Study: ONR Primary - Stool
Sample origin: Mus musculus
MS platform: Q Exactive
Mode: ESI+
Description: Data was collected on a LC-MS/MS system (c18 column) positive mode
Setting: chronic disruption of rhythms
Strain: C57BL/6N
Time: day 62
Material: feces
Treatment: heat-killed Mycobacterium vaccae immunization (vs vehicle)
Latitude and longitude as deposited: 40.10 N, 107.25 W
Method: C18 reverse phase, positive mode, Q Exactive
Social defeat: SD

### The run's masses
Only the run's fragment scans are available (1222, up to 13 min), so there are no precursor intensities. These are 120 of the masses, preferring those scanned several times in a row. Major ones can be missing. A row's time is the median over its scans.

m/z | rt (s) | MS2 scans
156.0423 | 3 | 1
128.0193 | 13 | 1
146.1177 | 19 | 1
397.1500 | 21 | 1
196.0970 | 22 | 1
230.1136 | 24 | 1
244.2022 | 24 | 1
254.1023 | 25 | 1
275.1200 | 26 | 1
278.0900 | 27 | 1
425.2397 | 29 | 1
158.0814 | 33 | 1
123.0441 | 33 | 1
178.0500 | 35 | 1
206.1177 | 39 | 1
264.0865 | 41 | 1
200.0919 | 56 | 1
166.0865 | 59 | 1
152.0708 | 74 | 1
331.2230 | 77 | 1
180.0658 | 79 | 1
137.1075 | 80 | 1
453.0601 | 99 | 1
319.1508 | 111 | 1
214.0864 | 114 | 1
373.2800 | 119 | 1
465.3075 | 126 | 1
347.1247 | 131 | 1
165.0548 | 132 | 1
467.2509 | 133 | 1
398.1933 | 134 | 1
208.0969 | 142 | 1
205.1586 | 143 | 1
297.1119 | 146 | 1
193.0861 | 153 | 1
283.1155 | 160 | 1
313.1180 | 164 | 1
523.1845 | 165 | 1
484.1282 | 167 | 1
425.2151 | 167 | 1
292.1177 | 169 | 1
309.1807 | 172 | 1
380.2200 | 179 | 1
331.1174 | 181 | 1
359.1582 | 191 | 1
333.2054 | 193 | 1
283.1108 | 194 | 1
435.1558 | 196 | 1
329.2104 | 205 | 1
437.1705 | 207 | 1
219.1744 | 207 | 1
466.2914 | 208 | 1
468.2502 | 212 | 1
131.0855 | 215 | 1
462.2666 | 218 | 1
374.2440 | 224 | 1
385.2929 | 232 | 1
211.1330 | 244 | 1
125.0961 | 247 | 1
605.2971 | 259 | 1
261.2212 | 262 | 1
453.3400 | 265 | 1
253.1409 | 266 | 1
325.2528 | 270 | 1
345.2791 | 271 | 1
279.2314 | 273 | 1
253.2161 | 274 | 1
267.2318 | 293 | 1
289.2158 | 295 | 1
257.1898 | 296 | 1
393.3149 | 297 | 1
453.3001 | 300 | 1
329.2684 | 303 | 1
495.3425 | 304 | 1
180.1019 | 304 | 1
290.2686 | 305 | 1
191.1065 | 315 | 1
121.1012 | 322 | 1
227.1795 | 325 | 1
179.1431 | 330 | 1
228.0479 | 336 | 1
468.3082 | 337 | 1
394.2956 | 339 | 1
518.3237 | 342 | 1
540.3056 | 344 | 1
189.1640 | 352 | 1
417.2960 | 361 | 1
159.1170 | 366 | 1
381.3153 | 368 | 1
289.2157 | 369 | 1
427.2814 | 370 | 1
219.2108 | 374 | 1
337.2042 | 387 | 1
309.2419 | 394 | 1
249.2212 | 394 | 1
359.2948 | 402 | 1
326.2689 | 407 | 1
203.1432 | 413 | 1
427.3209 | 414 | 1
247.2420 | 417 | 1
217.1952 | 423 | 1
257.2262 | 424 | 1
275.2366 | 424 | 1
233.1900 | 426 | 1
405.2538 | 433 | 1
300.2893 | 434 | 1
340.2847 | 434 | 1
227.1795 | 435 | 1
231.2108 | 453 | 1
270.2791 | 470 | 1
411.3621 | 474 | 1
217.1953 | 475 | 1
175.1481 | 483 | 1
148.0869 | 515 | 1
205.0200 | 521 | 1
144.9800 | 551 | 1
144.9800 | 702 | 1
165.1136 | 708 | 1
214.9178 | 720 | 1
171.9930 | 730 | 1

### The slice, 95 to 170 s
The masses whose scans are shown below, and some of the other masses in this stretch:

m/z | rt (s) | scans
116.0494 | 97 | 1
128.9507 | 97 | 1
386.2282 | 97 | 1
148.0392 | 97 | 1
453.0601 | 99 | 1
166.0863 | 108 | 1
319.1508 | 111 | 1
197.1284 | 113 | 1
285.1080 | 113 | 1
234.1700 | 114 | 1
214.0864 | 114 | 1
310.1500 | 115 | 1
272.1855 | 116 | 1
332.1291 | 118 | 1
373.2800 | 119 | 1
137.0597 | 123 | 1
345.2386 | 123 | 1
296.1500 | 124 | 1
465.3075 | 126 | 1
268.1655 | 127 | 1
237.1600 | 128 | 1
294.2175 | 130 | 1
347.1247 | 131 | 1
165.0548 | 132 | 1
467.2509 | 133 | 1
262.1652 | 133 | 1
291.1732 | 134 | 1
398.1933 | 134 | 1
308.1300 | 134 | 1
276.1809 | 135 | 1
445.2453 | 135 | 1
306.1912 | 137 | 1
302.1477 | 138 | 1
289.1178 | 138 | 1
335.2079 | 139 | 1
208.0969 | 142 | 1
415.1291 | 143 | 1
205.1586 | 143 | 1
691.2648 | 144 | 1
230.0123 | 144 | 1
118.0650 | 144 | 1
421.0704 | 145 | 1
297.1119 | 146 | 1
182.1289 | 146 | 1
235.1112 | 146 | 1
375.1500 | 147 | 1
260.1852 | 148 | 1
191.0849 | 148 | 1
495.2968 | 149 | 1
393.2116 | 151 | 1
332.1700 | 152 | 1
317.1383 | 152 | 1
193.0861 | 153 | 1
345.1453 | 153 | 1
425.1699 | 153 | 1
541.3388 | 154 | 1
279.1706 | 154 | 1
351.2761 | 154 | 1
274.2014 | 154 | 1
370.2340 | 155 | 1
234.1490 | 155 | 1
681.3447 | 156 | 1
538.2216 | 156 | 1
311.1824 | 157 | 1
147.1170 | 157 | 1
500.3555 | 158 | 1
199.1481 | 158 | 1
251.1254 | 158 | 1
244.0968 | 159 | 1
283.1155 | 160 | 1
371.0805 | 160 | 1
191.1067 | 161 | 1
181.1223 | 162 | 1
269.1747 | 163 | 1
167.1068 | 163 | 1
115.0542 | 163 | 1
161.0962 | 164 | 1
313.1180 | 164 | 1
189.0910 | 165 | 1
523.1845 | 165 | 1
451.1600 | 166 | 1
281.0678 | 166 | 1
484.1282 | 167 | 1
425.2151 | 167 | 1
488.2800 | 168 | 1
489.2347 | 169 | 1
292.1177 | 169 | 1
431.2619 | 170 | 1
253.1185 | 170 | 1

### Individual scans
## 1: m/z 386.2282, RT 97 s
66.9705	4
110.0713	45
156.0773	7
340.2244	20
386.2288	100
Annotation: Ion formula probably C18H32N3O6+. Likely class: Carboxylic acids and derivatives.
Fragment ions:
- 386.2288 C18H32N3O6+ precursor
- 340.2244 C17H30N3O4+ (CH2O2 lost)
- 156.0773 C6H10N3O2+
- 110.0713 C5H8N3+

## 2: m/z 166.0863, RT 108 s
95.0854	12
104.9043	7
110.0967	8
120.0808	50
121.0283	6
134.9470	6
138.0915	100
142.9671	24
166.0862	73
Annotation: The ion is C9H12NO2+.
Fragment ions:
- 166.0862 C9H12NO2+ precursor
- 138.0915 C8H12NO+ (CO lost)
- 121.0283 C7H5O2+ (C2H7N lost)
- 120.0808 C8H10N+ (CH2O2 lost)
- 110.0967 C7H12N+ (C2O2 lost)
- 95.0854 C7H11+ (C2HNO2 lost)

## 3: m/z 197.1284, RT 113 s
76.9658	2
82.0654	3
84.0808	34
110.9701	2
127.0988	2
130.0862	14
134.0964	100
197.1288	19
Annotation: The ion is C10H17N2O2+. Likely class: Carboxylic acids and derivatives.
Fragment ions:
- 197.1288 C10H17N2O2+ precursor
- 134.0964 C9H12N+ (CH5NO2 lost)
- 130.0862 C6H12NO2+ (C4H5N lost)
- 84.0808 C5H10N+ (C5H7NO2 lost)

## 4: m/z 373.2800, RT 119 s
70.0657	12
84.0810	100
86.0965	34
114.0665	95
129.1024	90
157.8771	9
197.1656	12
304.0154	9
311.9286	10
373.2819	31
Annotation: Likely formula C18H36N4O4 ([M+H]+, ion C18H37N4O4+). This scan alone may not settle the call.
Fragment ions:
- 373.2819 C18H37N4O4+ precursor
- 197.1656 C11H21N2O+ (C7H16N2O3 lost)
- 129.1024 C6H13N2O+
- 114.0665 C4H8N3O+
- 86.0965 C5H12N+
- 84.0810 C5H10N+
- 70.0657 C4H8N+

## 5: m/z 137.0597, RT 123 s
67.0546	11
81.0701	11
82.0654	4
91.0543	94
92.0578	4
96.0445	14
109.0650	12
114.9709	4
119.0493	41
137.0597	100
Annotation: Tentative: Phenylacetic acid (C8H8O2, [M+H]+), O=C(O)Cc1ccccc1, or a close isomer.
Fragment ions:
- 137.0597 C8H9O2+ precursor
- 119.0493 C8H7O+ (H2O lost)
- 109.0650 C7H9O+ (CO lost)
- 91.0543 C7H7+ (CH2O2 lost)
- 81.0701 C6H9+ (C2O2 lost)
- 67.0546 C5H7+ (C3H2O2 lost)

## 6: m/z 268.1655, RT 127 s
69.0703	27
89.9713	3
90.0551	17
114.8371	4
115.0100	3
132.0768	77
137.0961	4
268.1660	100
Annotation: Ranked ion formulas (unconfirmed): C13H22N3O3+ 0.87. If right, neutral C13H21N3O3, [M+H]+. Under C13H22N3O3+: fragments: 137.0961 C9H13O+, 132.0768 C4H10N3O2+, 90.0551 C3H8NO2+, 69.0703 C5H9+.

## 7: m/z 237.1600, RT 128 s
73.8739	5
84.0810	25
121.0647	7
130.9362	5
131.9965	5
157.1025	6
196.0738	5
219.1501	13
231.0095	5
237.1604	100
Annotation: The ion is C13H21N2O2+.
Fragment ions:
- 237.1604 C13H21N2O2+ precursor
- 219.1501 C13H19N2O+ (H2O lost)
- 121.0647 C8H9O+ (C5H12N2O lost)
- 84.0810 C5H10N+ (C8H11NO2 lost)

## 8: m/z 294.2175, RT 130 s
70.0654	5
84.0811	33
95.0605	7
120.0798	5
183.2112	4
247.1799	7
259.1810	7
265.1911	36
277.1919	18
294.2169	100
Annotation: Ion formula probably C16H28N3O2+.
Fragment ions:
- 294.2169 C16H28N3O2+ precursor
- 277.1919 C16H25N2O2+ (NH3 lost)
- 265.1911 C15H25N2O2+ (CH3N lost)
- 259.1810 C16H23N2O+ (H2O + NH3 lost)
- 247.1799 C15H23N2O+ (CH5NO lost)
- 183.2112 C13H27+ (C3HN3O2 lost)
- 95.0605 C5H7N2+ (C11H21NO2 lost)
- 84.0811 C5H10N+
- 70.0654 C4H8N+

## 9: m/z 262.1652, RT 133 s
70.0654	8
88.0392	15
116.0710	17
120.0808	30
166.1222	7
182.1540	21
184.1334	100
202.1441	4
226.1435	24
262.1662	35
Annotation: Likely formula C12H23NO5 ([M+H]+, ion C12H24NO5+).
Fragment ions:
- 262.1662 C12H24NO5+ precursor
- 226.1435 C12H20NO3+ (2 H2O lost)
- 202.1441 C10H20NO3+ (C2H4O2 lost)
- 184.1334 C10H18NO2+ (C2H6O3 lost)
- 182.1540 C11H20NO+ (CH4O4 lost)
- 166.1222 C10H16NO+
- 120.0808 C8H10N+
- 116.0710 C5H10NO2+ (C7H14O3 lost)
- 88.0392 C3H6NO2+ (C9H18O3 lost)
- 70.0654 C4H8N+ (C8H16O5 lost)

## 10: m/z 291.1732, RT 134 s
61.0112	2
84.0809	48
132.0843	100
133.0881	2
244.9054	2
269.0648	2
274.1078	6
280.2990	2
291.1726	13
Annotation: Likely formula C13H26N2O3S ([M+H]+, ion C13H27N2O3S+). Likely class: Carboxylic acids and derivatives.
Fragment ions:
- 291.1726 C13H27N2O3S+ precursor
- 132.0843 C6H14NS+ (C7H13NO3 lost)
- 84.0809 C5H10N+

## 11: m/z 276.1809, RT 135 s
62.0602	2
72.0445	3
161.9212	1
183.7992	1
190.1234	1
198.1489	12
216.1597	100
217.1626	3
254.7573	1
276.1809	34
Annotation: Likely formula C13H25NO5 ([M+H]+, ion C13H26NO5+).
Fragment ions:
- 276.1809 C13H26NO5+ precursor
- 216.1597 C11H22NO3+ (C2H4O2 lost)
- 198.1489 C11H20NO2+ (C2H6O3 lost)

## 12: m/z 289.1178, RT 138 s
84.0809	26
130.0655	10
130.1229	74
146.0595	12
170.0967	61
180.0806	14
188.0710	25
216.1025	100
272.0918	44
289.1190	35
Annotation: The ion is C15H17N2O4+.
Fragment ions:
- 289.1190 C15H17N2O4+ precursor
- 272.0918 C15H14NO4+ (NH3 lost)
- 216.1025 C13H14NO2+ (C2H3NO2 lost)
- 188.0710 C11H10NO2+ (C4H7NO2 lost)
- 180.0806 C13H10N+ (C2H7NO4 lost)
- 170.0967 C12H12N+ (C3H5NO4 lost)
- 146.0595 C9H8NO+ (C6H9NO3 lost)
- 130.0655 C9H8N+ (C6H9NO4 lost)
- 84.0809 C5H10N+

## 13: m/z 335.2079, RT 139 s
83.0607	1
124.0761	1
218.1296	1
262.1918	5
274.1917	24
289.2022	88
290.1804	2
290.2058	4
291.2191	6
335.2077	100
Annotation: Ion C17H27N4O3+; neutral C17H26N4O3, RDBE 7; structure open.
Fragment ions:
- 335.2077 C17H27N4O3+ precursor
- 291.2191 C16H27N4O+ (CO2 lost)
- 289.2022 C16H25N4O+ (CH2O2 lost)
- 274.1917 C16H24N3O+ (CH3NO2 lost)
- 262.1918 C15H24N3O+ (C2H3NO2 lost)

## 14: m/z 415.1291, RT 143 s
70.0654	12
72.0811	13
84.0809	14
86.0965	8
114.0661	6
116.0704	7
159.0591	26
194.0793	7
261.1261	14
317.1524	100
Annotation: [M+H]+ of C14H27N2O8PS; best candidate, uncertain: CCC(=O)SCCNC(=O)CCNC(=O)C(O)C(C)(C)COP(=O)(O)O. Likely class: Carboxylic acids and derivatives.
Fragment ions:
- 317.1524 C14H25N2O4S+ (H3PO4 lost)
- 159.0591 C6H11N2OS+
- 116.0704 C5H10NO2+
- 86.0965 C5H12N+
- 84.0809 C5H10N+
- 72.0811 C4H10N+
- 70.0654 C4H8N+
Chance of each structure for C14H27N2O8PS [M+H]+:
- CCC(=O)SCCNC(=O)CCNC(=O)C(O)C(C)(C)COP(=O)(O)O 65%
- not listed 35%

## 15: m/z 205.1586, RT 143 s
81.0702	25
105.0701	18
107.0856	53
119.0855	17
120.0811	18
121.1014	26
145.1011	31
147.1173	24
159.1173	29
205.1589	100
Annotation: The ion is best explained as C14H21O+.
Fragment ions:
- 205.1589 C14H21O+ precursor
- 159.1173 C12H15+ (C2H6O lost)
- 147.1173 C11H15+ (C3H6O lost)
- 145.1011 C11H13+ (C3H8O lost)
- 121.1014 C9H13+ (C5H8O lost)
- 119.0855 C9H11+ (C5H10O lost)
- 107.0856 C8H11+ (C6H10O lost)
- 105.0701 C8H9+ (C6H12O lost)
- 81.0702 C6H9+ (C8H12O lost)

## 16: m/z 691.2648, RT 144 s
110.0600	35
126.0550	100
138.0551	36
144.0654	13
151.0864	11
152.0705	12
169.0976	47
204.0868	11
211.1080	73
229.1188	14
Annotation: Ranked ion formulas (unconfirmed): C40H39N2O9+ 0.20. Fragments with one fitting formula: 169.0976 C8H13N2O2+, 144.0654 C6H10NO3+, 138.0551 C7H8NO2+, 126.0550 C6H8NO2+, 110.0600 C6H8NO+.

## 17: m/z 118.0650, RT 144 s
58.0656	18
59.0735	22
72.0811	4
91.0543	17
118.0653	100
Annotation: The ion is C8H8N+.

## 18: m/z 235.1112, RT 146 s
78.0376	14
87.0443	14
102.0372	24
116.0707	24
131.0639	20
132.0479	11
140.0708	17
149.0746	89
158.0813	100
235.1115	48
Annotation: Likely formula C9H18N2O3S ([M+H]+, ion C9H19N2O3S+).
Fragment ions:
- 235.1115 C9H19N2O3S+ precursor
- 158.0813 C7H12NO3+ (C2H7NS lost)
- 149.0746 C5H13N2OS+ (C4H6O2 lost)
- 140.0708 C7H10NO2+
- 132.0479 C5H10NOS+ (C4H9NO2 lost)
- 131.0639 C5H11N2S+ (C4H8O3 lost)
- 116.0707 C5H10NO2+ (C4H9NOS lost)
- 102.0372 C4H8NS+ (C5H11NO3 lost)
- 87.0443 C4H7O2+ (C5H12N2OS lost)
- 78.0376 C2H8NS+ (C7H11NO3 lost)
Chance of each structure for C9H18N2O3S [M+H]+:
- CC(O)CC(=O)NCCC(=O)NCCS (in silico) 13%
- not listed 87%

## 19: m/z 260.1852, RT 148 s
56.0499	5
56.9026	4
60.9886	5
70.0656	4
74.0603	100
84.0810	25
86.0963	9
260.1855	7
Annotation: Ion formula probably C13H26NO4+.
Fragment ions:
- 260.1855 C13H26NO4+ precursor
- 86.0963 C5H12N+ (C8H14O4 lost)
- 84.0810 C5H10N+ (C8H16O4 lost)
- 74.0603 C3H8NO+ (C10H18O3 lost)
- 70.0656 C4H8N+ (C9H18O4 lost)
- 56.0499 C3H6N+

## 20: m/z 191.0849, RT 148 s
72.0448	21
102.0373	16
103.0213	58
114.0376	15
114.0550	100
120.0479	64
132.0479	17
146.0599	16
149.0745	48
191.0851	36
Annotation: Likely formula C7H14N2O2S ([M+H]+, ion C7H15N2O2S+). Likely class: Carboxylic acids and derivatives.
Fragment ions:
- 191.0851 C7H15N2O2S+ precursor
- 149.0745 C5H13N2OS+ (C2H2O lost)
- 132.0479 C5H10NOS+ (C2H5NO lost)
- 120.0479 C4H10NOS+ (C3H5NO lost)
- 114.0550 C5H8NO2+ (C2H7NS lost)
- 114.0376 C5H8NS+ (C2H7NO2 lost)
- 103.0213 C4H7OS+ (C3H8N2O lost)
- 102.0373 C4H8NS+ (C3H7NO2 lost)
- 72.0448 C3H6NO+ (C4H9NOS lost)
Chance of each structure for C7H14N2O2S [M+H]+:
- S-[2-(3-aminopropanoylamino)ethyl] ethanethioate, CC(=O)SCCNC(=O)CCN 38%
- CC(=O)NCCC(=O)SCCN (in silico) 4%
- not listed 58%

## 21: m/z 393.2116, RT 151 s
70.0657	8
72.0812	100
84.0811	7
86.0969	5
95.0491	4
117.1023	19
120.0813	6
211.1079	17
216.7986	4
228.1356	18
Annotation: [M+H]+ of C19H28N4O5; probably Val-Gln-Phe, CC(C)C(N)C(=O)NC(CCC(N)=O)C(=O)NC(Cc1ccccc1)C(=O)O or a near isomer.
Fragment ions:
- 211.1079 C10H15N2O3+ (C9H14N2O2 lost)
- 120.0813 C8H10N+
- 117.1023 C5H13N2O+
- 95.0491 C6H7O+
- 86.0969 C5H12N+
- 84.0811 C5H10N+
- 72.0812 C4H10N+
- 70.0657 C4H8N+

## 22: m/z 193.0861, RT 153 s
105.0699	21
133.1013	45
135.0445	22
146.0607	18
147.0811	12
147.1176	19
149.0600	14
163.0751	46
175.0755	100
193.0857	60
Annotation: The ion is C11H13O3+.
Fragment ions:
- 193.0857 C11H13O3+ precursor
- 175.0755 C11H11O2+ (H2O lost)
- 163.0751 C10H11O2+ (CH2O lost)
- 149.0600 C9H9O2+ (C2H4O lost)
- 147.0811 C10H11O+ (CH2O2 lost)
- 135.0445 C8H7O2+ (C3H6O lost)
- 105.0699 C8H9+ (C3H4O3 lost)

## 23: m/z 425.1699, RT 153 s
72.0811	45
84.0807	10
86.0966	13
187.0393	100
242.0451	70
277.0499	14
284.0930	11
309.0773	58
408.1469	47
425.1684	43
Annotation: Likely formula C23H24N2O6 ([M+H]+, ion C23H25N2O6+).
Fragment ions:
- 425.1684 C23H25N2O6+ precursor
- 309.0773 C18H13O5+ (C5H12N2O lost)
- 284.0930 C16H14NO4+ (C7H11NO2 lost)
- 277.0499 C17H9O4+ (C6H16N2O2 lost)
- 242.0451 C13H8NO4+ (C10H17NO2 lost)
- 187.0393 C11H7O3+
- 86.0966 C5H12N+
- 84.0807 C5H10N+
- 72.0811 C4H10N+

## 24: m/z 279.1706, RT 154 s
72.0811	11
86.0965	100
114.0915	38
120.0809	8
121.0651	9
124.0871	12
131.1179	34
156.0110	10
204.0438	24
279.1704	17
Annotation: Likely formula C15H22N2O3 ([M+H]+, ion C15H23N2O3+). Likely class: Carboxylic acids and derivatives.
Fragment ions:
- 279.1704 C15H23N2O3+ precursor
- 131.1179 C6H15N2O+ (C9H8O2 lost)
- 121.0651 C8H9O+ (C7H14N2O2 lost)
- 120.0809 C8H10N+ (C7H13NO3 lost)
- 114.0915 C6H12NO+ (C9H11NO2 lost)
- 86.0965 C5H12N+ (C10H11NO3 lost)
- 72.0811 C4H10N+
Chance of each structure for C15H22N2O3 [M+H]+:
- H-Ile-Phe, CCC(C)C(N)C(=O)NC(Cc1ccccc1)C(=O)O 16%
- H-Leu-Phe-OH, CC(C)CC(N)C(=O)NC(Cc1ccccc1)C(=O)O 12%
- not listed 72%

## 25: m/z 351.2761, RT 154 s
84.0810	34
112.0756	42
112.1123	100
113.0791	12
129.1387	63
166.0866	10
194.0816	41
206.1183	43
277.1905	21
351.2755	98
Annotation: Likely formula C19H34N4O2 ([M+H]+, ion C19H35N4O2+). Likely class: Phenols.
Fragment ions:
- 351.2755 C19H35N4O2+ precursor
- 277.1905 C16H25N2O2+ (C3H10N2 lost)
- 206.1183 C12H16NO2+ (C7H19N3 lost)
- 166.0866 C9H12NO2+ (C10H23N3 lost)
- 129.1387 C7H17N2+
- 112.1123 C7H14N+
- 112.0756 C6H10NO+
- 84.0810 C5H10N+
Chance of each structure for C19H34N4O2 [M+H]+:
- NCCCNCCCCNCCCNC(=O)CCc1ccc(O)cc1 45%
- NCCCNCCCCNCCCNC(=O)CCc1ccccc1O 6%
- NCCCNCCCCNCCCNC(=O)CCc1cccc(O)c1 5%
- not listed 44%

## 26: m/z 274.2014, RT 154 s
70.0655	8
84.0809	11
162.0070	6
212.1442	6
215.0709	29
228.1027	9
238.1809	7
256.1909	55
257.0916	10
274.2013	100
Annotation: The ion is C14H28NO4+.
Fragment ions:
- 274.2013 C14H28NO4+ precursor
- 256.1909 C14H26NO3+ (H2O lost)
- 238.1809 C14H24NO2+ (2 H2O lost)
- 84.0809 C5H10N+ (C9H18O4 lost)
- 70.0655 C4H8N+

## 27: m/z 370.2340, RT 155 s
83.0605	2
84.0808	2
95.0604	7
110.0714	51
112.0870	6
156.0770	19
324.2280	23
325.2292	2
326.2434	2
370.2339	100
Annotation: Ion formula probably C18H32N3O5+. Likely class: Carboxylic acids and derivatives.
Fragment ions:
- 370.2339 C18H32N3O5+ precursor
- 326.2434 C17H32N3O3+ (CO2 lost)
- 324.2280 C17H30N3O3+ (CH2O2 lost)
- 156.0770 C6H10N3O2+
- 112.0870 C5H10N3+
- 110.0714 C5H8N3+
- 95.0604 C5H7N2+

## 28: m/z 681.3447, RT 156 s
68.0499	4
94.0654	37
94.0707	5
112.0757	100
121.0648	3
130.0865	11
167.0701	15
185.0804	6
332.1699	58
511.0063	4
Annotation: Ranked ion formulas (unconfirmed): C30H53N2O15+ 0.13. Fragments with one fitting formula: 130.0865 C6H12NO2+, 112.0757 C6H10NO+, 94.0654 C6H8N+.

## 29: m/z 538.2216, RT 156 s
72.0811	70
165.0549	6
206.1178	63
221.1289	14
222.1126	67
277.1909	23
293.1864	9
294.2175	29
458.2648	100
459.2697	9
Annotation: Likely formula C25H35N3O8S ([M+H]+, ion C25H36N3O8S+).
Fragment ions:
- 458.2648 C25H36N3O5+ (SO3 lost)
- 294.2175 C16H28N3O2+
- 293.1864 C16H25N2O3+
- 277.1909 C16H25N2O2+
- 222.1126 C12H16NO3+
- 221.1289 C12H17N2O2+
- 206.1178 C12H16NO2+
- 165.0549 C9H9O3+
- 72.0811 C4H10N+

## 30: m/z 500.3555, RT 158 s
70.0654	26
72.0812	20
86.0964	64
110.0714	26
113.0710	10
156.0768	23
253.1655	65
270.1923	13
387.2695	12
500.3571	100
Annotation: Likely formula C23H45N7O5 ([M+H]+, ion C23H46N7O5+).
Fragment ions:
- 500.3571 C23H46N7O5+ precursor
- 270.1923 C12H24N5O2+
- 253.1655 C12H21N4O2+
- 156.0768 C6H10N3O2+
- 113.0710 C5H9N2O+
- 110.0714 C5H8N3+
- 86.0964 C5H12N+
- 72.0812 C4H10N+
- 70.0654 C4H8N+

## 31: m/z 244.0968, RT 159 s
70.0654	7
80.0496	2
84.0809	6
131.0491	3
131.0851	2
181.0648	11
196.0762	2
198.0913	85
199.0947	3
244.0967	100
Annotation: Likely formula C14H13NO3 ([M+H]+, ion C14H14NO3+).
Fragment ions:
- 244.0967 C14H14NO3+ precursor
- 198.0913 C13H12NO+ (CH2O2 lost)
- 181.0648 C13H9O+ (CH5NO2 lost)
- 70.0654 C4H8N+ (C10H6O3 lost)

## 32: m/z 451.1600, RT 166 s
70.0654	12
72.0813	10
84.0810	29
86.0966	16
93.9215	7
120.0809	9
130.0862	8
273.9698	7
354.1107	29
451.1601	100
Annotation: Fragments with one fitting formula: 130.0862 C6H12NO2+, 120.0809 C8H10N+, 86.0966 C5H12N+, 84.0810 C5H10N+, 72.0813 C4H10N+, 70.0654 C4H8N+.

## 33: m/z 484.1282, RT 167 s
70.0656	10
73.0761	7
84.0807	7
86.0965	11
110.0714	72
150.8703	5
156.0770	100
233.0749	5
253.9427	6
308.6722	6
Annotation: Fragments with one fitting formula: 156.0770 C6H10N3O2+, 110.0714 C5H8N3+, 86.0965 C5H12N+, 84.0807 C5H10N+, 73.0761 C3H9N2+, 70.0656 C4H8N+.

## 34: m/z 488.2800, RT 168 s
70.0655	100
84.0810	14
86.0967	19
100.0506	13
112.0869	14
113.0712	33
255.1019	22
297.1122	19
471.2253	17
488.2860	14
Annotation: Fragments with one fitting formula: 113.0712 C5H9N2O+, 112.0869 C5H10N3+, 100.0506 C3H6N3O+, 86.0967 C5H12N+, 84.0810 C5H10N+, 70.0655 C4H8N+.

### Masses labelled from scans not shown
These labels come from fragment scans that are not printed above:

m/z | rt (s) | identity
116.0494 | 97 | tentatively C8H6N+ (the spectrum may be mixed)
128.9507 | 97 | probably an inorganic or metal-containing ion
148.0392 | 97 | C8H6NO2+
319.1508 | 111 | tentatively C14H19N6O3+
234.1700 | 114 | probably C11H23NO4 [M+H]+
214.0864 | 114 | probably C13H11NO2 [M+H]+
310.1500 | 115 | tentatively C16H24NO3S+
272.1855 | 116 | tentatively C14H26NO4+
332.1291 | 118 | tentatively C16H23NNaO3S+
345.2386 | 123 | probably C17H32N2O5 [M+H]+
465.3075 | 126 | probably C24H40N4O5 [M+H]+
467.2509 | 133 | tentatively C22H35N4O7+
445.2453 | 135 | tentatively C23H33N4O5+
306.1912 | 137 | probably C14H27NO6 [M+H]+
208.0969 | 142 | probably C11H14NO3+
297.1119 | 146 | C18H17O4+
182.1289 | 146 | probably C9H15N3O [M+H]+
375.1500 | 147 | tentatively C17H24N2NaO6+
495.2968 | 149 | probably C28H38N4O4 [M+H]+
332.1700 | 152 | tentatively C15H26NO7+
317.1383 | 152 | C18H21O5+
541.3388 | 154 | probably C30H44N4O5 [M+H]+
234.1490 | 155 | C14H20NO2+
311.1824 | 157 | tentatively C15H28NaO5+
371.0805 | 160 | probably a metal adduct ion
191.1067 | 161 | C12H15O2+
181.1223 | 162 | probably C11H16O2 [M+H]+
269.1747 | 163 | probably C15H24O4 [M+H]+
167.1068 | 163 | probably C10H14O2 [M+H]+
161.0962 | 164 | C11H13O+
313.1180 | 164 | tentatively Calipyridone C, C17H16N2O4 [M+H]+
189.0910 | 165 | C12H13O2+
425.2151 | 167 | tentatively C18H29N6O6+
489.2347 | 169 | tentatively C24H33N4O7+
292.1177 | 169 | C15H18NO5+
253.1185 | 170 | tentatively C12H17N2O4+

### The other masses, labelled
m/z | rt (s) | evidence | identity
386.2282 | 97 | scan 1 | tentatively C18H32N3O6+
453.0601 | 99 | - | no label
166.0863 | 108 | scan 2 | C9H12NO2+
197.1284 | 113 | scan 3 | C10H17N2O2+
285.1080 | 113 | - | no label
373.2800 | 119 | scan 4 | probably C18H36N4O4 [M+H]+
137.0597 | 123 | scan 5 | tentatively Phenylacetic acid or an isomer, C8H8O2 [M+H]+
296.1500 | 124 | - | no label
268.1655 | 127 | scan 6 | no label
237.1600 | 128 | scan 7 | C13H21N2O2+
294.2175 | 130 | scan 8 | tentatively C16H28N3O2+
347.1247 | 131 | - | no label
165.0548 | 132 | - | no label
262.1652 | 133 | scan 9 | probably C12H23NO5 [M+H]+
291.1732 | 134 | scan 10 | probably C13H26N2O3S [M+H]+
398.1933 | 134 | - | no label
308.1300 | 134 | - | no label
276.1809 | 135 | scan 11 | probably C13H25NO5 [M+H]+
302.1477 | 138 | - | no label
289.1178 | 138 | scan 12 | C15H17N2O4+
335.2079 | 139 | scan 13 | C17H27N4O3+
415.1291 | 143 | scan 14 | tentatively CCC(=O)SCCNC(=O)CCNC(=O)C(O)C(C)(C)COP(=O)(O)O, C14H27N2O8PS [M+H]+
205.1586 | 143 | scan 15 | C14H21O+
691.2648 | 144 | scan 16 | no label
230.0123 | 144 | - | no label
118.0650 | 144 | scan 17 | probably C8H8N+
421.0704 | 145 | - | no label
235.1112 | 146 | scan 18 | probably C9H18N2O3S [M+H]+
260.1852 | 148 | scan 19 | tentatively C13H26NO4+
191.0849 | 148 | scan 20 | probably C7H14N2O2S [M+H]+
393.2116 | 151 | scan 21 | likely Val-Gln-Phe or an isomer, C19H28N4O5 [M+H]+
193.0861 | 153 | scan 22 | C11H13O3+
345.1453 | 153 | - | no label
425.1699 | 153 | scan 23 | probably C23H24N2O6 [M+H]+
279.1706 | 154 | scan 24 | probably C15H22N2O3 [M+H]+
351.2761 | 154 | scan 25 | probably C19H34N4O2 [M+H]+
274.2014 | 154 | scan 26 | C14H28NO4+
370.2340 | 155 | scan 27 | tentatively C18H32N3O5+
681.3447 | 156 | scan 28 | no label
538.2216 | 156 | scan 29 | probably C25H35N3O8S [M+H]+
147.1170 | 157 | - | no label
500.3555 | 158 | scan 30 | probably C23H45N7O5 [M+H]+
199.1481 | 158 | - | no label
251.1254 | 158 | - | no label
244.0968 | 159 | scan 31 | probably C14H13NO3 [M+H]+
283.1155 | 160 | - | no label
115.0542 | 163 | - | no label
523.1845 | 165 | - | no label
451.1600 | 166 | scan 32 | no label
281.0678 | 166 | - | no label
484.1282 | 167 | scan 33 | no label
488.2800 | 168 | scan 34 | no label
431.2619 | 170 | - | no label